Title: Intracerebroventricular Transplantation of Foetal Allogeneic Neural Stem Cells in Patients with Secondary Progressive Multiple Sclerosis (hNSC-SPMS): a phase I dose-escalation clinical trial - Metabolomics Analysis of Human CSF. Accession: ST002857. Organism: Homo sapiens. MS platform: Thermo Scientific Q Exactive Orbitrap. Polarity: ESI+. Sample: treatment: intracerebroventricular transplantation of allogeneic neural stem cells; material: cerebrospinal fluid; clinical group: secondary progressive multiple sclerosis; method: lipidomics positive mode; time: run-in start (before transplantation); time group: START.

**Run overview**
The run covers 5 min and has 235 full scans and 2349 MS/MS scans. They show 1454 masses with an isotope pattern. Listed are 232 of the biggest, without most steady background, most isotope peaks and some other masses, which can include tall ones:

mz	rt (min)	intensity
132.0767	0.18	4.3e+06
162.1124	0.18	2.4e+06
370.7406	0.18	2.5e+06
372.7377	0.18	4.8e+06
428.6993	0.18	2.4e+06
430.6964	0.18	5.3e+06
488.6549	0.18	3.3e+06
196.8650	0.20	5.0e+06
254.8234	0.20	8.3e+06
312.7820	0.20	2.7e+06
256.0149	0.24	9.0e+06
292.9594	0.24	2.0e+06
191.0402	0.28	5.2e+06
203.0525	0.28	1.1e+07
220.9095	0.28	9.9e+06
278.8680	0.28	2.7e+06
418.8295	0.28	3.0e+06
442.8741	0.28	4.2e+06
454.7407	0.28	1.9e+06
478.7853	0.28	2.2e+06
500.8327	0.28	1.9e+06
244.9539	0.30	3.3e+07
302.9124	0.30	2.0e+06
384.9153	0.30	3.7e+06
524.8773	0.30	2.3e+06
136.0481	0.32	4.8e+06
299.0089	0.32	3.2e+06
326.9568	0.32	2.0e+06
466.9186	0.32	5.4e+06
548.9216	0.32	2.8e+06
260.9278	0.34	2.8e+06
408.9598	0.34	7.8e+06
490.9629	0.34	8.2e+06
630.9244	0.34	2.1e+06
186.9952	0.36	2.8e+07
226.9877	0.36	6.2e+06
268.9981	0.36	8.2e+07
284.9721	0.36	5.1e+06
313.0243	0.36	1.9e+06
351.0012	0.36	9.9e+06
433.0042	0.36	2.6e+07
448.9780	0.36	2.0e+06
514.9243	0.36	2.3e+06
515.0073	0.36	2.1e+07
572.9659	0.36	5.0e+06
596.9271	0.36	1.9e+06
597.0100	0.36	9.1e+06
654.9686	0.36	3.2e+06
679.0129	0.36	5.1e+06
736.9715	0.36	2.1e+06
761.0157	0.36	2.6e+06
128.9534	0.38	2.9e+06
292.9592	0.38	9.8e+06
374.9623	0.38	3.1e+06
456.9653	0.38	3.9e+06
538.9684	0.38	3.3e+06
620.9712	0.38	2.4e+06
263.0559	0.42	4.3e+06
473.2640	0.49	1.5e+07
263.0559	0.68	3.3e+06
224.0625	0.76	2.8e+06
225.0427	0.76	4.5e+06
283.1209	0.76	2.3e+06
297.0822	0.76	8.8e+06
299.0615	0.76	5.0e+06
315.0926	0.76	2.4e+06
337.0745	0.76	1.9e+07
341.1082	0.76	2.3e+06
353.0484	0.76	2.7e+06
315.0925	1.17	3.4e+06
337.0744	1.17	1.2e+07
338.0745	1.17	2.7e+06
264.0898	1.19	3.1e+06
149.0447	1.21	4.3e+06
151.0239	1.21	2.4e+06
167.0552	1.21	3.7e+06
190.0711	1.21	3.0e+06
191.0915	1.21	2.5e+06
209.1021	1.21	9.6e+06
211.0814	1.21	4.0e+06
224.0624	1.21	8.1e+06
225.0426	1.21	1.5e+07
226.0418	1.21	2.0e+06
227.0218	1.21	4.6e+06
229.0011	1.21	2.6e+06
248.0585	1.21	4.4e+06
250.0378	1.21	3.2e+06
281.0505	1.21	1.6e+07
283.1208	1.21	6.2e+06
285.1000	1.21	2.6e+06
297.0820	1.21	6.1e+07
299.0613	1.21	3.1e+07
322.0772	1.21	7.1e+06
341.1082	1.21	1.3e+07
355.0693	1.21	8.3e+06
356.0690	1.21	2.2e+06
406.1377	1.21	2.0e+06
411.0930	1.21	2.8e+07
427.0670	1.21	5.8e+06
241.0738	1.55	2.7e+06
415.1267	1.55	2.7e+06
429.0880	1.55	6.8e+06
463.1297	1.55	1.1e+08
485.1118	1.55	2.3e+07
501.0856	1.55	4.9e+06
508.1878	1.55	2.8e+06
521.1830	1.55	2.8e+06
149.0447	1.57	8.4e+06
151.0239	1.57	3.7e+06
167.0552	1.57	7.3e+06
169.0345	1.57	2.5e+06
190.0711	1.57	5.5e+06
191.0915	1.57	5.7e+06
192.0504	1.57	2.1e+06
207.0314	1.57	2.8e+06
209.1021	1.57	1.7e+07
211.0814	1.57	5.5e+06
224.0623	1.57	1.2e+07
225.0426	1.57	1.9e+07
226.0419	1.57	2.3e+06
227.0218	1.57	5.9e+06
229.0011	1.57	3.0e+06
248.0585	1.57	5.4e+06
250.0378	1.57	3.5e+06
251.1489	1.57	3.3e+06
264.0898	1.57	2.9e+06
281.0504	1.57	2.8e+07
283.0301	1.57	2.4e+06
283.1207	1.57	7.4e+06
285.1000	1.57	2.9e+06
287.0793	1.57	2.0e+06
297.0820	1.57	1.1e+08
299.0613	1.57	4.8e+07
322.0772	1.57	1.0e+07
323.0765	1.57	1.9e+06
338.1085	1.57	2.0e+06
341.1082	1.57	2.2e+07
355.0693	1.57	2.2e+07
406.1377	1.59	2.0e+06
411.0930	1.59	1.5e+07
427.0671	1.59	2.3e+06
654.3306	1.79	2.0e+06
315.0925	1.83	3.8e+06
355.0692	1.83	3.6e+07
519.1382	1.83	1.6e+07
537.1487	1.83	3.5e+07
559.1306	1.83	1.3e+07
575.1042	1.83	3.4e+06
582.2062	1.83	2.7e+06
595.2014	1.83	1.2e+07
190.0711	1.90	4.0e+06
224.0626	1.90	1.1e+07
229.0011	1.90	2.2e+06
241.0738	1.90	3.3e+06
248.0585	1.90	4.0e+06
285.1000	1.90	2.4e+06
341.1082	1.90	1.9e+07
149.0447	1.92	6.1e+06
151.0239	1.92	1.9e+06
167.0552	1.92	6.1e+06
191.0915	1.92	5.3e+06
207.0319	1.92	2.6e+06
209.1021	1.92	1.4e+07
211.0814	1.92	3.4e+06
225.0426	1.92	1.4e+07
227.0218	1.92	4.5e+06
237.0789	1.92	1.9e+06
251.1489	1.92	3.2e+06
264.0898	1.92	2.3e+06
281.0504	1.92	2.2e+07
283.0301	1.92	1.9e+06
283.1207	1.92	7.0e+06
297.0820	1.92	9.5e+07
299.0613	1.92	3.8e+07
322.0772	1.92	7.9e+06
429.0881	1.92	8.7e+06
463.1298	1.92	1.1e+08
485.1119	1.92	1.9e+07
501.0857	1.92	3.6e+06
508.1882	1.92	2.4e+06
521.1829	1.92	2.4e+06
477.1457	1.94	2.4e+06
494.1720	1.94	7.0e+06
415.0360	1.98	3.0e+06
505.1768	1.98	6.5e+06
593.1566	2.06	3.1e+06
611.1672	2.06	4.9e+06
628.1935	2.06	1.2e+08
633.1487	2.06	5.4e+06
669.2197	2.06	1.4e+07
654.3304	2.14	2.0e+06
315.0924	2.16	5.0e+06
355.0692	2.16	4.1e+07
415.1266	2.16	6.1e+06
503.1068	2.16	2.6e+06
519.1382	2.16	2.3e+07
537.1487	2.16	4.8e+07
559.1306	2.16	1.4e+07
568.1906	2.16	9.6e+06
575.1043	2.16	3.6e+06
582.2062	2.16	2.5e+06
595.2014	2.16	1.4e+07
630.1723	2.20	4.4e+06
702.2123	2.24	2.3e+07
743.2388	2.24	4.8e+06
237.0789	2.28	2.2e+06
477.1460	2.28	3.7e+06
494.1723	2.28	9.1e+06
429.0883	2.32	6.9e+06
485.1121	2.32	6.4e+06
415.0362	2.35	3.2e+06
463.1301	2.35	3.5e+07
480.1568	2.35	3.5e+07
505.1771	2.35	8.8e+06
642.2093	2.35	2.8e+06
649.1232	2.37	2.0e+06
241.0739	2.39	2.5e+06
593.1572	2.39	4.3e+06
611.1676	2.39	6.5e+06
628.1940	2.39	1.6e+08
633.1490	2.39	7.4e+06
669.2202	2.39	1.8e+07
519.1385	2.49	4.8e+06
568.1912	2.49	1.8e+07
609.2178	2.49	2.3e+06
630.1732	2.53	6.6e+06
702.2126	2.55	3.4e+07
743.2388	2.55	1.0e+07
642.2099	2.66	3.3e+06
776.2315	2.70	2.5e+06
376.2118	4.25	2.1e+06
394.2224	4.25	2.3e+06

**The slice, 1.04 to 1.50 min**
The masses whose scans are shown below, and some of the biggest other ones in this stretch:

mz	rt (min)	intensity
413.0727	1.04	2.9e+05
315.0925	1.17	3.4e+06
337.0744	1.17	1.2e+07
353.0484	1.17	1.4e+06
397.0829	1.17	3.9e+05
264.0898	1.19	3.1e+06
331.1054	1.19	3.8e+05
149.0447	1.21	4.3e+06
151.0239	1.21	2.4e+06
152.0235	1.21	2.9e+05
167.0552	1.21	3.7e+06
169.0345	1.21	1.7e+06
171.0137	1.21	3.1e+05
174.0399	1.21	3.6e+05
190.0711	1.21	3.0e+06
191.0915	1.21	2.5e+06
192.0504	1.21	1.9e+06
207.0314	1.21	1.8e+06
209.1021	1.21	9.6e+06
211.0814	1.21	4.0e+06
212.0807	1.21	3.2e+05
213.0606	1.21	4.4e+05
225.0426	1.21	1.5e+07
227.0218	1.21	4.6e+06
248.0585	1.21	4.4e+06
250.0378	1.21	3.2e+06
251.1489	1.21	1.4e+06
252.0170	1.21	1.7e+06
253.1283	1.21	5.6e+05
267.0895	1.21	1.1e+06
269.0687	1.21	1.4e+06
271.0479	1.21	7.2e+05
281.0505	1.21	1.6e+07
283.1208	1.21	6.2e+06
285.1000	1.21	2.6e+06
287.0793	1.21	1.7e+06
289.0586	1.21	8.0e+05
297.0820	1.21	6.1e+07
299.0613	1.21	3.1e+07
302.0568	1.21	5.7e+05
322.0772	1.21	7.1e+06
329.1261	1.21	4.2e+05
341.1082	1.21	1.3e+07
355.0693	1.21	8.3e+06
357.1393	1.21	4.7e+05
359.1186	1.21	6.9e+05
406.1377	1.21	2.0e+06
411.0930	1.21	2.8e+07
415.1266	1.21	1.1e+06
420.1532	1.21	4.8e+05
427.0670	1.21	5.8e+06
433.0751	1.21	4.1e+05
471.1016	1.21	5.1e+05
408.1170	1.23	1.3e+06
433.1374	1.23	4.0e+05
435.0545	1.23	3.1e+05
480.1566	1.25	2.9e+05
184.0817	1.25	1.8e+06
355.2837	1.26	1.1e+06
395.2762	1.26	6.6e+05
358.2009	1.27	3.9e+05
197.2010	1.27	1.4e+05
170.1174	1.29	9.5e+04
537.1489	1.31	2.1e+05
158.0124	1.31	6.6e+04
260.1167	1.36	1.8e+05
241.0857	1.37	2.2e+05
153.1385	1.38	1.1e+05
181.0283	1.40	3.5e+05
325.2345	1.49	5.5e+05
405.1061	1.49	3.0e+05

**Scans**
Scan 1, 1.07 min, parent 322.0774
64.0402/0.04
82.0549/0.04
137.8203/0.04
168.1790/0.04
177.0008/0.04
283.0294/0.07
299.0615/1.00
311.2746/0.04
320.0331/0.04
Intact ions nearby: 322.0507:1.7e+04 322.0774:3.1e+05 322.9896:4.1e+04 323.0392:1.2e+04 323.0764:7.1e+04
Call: Reads as siloxane background ion.

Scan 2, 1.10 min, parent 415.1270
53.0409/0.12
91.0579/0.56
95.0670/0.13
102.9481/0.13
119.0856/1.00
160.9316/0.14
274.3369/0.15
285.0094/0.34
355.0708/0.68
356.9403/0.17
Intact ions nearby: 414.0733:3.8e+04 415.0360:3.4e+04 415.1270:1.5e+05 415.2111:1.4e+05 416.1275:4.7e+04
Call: Reads as siloxane background ion. The spectrum may be mixed.

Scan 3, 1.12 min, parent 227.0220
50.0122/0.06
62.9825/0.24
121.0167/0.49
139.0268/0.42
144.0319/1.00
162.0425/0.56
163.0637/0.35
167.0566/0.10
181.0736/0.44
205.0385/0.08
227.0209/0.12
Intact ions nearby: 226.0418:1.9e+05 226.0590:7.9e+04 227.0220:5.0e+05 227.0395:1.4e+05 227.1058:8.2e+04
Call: Reads as siloxane background ion. This scan alone may not settle the call.

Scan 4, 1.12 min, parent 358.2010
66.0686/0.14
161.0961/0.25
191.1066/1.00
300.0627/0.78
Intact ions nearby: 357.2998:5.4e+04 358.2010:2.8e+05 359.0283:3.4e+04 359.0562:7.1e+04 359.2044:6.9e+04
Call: Likely Bisphenol A diglycidyl ether, CC(C)(c1ccc(OCC2CO2)cc1)c1ccc(OCC2CO2)cc1 or a close isomer (C21H24O4, [M+NH4]+). Likely class: Benzene and substituted derivatives.
Structure candidates for C21H24O4 [M+NH4]+, most likely first:
Bisphenol A diglycidyl ether, CC(C)(c1ccc(OCC2CO2)cc1)c1ccc(OCC2CO2)cc1: 0.49
something else: 0.51

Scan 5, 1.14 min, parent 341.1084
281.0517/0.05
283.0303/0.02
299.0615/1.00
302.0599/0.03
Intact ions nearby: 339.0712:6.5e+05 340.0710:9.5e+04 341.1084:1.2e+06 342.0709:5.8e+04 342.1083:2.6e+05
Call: Reads as siloxane background ion.

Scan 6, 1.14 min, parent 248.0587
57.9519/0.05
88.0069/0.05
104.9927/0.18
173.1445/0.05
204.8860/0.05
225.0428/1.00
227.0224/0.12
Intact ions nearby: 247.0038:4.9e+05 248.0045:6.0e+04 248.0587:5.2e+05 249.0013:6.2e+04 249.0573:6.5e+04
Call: Reads as siloxane background ion.

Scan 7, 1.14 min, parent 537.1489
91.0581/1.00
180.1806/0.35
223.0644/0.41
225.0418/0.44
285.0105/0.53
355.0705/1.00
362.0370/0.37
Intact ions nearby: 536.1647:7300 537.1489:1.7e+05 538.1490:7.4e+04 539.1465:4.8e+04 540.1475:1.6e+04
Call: Reads as siloxane background ion.

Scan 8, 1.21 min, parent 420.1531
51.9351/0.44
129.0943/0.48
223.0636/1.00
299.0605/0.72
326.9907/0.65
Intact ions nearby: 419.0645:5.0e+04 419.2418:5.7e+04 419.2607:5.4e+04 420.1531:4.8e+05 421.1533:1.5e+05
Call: Tentative composition C21H23N3NaO5+. Much of the strong signal is not assigned to this ion.

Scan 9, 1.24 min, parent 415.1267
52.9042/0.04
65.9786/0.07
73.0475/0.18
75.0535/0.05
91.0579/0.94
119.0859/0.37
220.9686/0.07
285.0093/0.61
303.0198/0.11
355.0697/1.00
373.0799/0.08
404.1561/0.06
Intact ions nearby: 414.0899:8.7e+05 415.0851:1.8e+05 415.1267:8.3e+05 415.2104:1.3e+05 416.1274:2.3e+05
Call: Reads as siloxane background ion.

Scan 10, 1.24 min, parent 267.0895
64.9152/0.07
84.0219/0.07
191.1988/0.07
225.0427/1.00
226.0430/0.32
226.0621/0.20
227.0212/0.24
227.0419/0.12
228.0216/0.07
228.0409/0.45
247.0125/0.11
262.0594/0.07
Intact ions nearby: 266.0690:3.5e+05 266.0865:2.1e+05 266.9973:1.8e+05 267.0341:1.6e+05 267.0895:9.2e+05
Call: Reads as siloxane background ion.

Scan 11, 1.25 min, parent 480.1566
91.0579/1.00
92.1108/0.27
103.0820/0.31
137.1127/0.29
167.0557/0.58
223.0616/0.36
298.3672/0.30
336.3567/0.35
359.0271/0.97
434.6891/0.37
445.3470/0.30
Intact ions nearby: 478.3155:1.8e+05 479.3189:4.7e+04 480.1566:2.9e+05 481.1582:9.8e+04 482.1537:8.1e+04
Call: Reads as siloxane background ion.

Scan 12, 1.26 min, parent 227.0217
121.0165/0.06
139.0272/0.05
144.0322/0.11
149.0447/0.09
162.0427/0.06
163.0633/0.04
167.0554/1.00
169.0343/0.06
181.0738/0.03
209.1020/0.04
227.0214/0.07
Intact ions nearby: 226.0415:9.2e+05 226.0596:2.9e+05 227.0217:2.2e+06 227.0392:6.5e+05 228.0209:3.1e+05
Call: Reads as siloxane background ion.

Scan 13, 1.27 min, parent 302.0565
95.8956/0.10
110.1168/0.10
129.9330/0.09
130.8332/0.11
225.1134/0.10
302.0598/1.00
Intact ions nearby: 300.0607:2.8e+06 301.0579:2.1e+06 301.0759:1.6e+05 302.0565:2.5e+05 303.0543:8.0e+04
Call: Reads as inorganic or metal-containing ion.

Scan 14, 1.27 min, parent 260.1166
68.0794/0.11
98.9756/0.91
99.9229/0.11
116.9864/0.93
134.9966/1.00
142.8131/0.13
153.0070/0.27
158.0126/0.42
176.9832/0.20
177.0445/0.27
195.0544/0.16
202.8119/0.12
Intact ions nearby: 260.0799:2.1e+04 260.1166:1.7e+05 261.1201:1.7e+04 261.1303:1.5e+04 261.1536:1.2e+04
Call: Probably not a sample metabolite as such: calcium adduct ion, CaC10H22NO4+.

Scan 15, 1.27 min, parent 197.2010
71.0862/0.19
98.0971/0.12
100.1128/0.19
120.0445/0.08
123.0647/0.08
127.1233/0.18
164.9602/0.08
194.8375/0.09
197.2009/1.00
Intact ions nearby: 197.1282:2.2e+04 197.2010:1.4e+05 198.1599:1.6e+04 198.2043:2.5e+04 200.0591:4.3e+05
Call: The ion is C12H25N2+.

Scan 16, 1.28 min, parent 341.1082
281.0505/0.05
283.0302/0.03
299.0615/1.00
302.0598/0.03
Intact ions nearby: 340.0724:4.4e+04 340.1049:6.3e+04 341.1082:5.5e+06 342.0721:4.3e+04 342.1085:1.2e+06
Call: Reads as siloxane background ion.

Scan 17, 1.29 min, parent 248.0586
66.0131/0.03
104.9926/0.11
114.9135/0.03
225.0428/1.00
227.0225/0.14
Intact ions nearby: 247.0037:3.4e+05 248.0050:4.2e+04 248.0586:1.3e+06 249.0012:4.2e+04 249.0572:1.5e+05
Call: Reads as siloxane background ion.

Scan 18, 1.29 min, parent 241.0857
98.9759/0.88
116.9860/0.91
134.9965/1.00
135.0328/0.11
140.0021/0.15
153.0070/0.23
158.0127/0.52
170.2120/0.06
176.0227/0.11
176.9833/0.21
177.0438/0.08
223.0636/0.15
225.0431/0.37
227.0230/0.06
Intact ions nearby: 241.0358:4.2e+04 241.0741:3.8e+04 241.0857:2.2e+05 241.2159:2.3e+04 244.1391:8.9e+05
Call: Probably not a sample metabolite as such: calcium adduct ion, CaC9H17N2O3+.

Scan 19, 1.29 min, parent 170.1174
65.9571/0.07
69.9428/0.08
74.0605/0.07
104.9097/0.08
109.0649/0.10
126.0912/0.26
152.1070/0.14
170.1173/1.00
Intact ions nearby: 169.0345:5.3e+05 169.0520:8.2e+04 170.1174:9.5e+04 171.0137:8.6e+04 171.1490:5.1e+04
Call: The ion is C9H16NO2+.

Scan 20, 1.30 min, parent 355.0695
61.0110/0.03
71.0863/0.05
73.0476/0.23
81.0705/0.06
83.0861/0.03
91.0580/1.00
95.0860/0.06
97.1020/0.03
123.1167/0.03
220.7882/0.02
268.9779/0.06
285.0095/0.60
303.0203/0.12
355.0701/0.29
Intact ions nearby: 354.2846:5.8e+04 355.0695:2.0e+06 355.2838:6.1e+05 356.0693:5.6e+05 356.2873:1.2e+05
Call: Reads as siloxane background ion.

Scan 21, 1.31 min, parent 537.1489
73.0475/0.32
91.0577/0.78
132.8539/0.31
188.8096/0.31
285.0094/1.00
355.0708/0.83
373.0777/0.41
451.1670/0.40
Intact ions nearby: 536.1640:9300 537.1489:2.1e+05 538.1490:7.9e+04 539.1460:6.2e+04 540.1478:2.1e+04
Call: Reads as siloxane background ion.

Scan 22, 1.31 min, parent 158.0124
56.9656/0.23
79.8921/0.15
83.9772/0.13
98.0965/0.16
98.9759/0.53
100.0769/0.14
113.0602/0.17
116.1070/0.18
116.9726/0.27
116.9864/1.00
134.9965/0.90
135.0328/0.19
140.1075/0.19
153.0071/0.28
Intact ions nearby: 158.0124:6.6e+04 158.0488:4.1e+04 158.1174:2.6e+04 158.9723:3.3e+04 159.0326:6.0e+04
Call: Reads as inorganic or metal-containing ion. The spectrum may be mixed.

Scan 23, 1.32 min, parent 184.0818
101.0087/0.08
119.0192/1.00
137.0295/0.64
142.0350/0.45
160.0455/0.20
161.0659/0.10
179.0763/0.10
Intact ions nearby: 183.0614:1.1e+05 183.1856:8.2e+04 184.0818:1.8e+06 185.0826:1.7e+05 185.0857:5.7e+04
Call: Probably not a sample metabolite as such: magnesium adduct ion, MgC7H14NO3+.

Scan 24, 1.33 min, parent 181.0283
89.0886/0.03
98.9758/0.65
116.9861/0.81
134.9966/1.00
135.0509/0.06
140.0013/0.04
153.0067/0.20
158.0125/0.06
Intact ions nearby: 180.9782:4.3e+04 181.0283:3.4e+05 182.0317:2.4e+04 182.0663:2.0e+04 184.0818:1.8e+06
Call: Probably not a sample metabolite as such: calcium adduct ion, CaC6H9N2O2+.

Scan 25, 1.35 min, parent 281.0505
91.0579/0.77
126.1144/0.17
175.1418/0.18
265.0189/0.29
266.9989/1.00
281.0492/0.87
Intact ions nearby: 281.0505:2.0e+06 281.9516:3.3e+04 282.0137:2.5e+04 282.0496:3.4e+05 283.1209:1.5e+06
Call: Reads as siloxane background ion.

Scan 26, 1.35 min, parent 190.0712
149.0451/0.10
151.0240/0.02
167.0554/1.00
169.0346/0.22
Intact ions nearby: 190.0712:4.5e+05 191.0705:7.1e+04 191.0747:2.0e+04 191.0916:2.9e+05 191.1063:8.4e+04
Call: Reads as siloxane background ion.

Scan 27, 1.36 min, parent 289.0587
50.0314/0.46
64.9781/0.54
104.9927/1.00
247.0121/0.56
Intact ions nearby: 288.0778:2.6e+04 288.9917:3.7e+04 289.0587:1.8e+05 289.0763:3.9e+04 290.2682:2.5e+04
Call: Precursor loses C3H6 to 247.0121. Tentative composition C11H14ClN2O5+. This scan alone may not settle the call.

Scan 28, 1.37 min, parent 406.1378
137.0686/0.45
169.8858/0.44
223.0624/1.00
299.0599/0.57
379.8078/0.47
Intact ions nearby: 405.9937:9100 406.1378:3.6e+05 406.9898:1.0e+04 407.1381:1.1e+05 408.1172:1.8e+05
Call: Reads as siloxane background ion. This scan alone may not settle the call.

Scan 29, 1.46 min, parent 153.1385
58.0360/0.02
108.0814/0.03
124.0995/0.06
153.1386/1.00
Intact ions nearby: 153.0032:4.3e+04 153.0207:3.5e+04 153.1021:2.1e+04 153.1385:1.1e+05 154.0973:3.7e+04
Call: The ion is C9H17N2+.

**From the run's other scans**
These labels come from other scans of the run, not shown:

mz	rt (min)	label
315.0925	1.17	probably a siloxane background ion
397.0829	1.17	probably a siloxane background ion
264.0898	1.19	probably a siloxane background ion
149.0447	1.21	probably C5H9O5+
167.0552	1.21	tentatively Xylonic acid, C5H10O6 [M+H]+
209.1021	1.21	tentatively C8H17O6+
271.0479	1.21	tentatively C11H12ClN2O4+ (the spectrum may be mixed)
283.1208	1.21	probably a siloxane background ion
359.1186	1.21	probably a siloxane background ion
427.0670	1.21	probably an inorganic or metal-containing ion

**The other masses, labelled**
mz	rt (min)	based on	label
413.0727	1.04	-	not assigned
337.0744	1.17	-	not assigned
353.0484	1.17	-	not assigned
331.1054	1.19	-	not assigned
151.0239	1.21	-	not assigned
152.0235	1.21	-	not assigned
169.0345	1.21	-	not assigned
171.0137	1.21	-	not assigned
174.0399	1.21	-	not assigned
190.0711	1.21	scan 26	probably a siloxane background ion
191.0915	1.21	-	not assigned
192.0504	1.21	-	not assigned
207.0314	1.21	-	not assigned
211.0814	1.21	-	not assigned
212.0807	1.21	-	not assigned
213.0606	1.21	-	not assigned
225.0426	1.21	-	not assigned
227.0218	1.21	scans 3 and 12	probably a siloxane background ion
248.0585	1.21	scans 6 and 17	probably a siloxane background ion
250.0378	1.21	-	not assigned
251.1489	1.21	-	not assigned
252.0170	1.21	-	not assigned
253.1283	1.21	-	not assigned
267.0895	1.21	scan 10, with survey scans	probably an isotope peak of 264.0898
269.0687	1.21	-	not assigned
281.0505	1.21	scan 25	probably a siloxane background ion
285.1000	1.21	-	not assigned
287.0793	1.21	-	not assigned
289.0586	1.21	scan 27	tentatively C11H14ClN2O5+
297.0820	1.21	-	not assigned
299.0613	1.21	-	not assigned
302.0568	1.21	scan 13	probably an inorganic or metal-containing ion
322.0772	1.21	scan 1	probably a siloxane background ion
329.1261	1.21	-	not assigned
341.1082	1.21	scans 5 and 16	probably a siloxane background ion
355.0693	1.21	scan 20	probably a siloxane background ion
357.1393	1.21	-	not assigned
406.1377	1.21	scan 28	probably a siloxane background ion
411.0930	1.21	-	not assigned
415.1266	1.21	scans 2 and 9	probably a siloxane background ion
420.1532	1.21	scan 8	tentatively C21H23N3NaO5+ (the spectrum may be mixed)
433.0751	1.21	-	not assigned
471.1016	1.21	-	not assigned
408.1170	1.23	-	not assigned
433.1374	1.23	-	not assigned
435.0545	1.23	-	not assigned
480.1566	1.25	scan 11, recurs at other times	probably a siloxane background ion (perhaps background, or a peak's tail)
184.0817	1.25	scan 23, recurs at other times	probably a magnesium adduct ion (perhaps background, or a peak's tail)
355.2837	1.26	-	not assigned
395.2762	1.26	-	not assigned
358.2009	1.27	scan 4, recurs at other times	likely Bisphenol A diglycidyl ether or an isomer, C21H24O4 [M+NH4]+, usually a lab contaminant (perhaps background, or a peak's tail)
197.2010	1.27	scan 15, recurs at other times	C12H25N2+ (perhaps background, or a peak's tail)
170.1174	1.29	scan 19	C9H16NO2+
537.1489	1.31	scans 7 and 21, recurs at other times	probably a siloxane background ion (perhaps background, or a peak's tail)
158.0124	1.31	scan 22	probably an inorganic or metal-containing ion
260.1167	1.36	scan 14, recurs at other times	probably a calcium adduct ion (perhaps background, or a peak's tail)
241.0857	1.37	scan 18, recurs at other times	probably a calcium adduct ion (perhaps background, or a peak's tail)
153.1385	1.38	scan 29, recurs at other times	C9H17N2+ (perhaps background, or a peak's tail)
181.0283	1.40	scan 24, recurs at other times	probably a calcium adduct ion (perhaps background, or a peak's tail)
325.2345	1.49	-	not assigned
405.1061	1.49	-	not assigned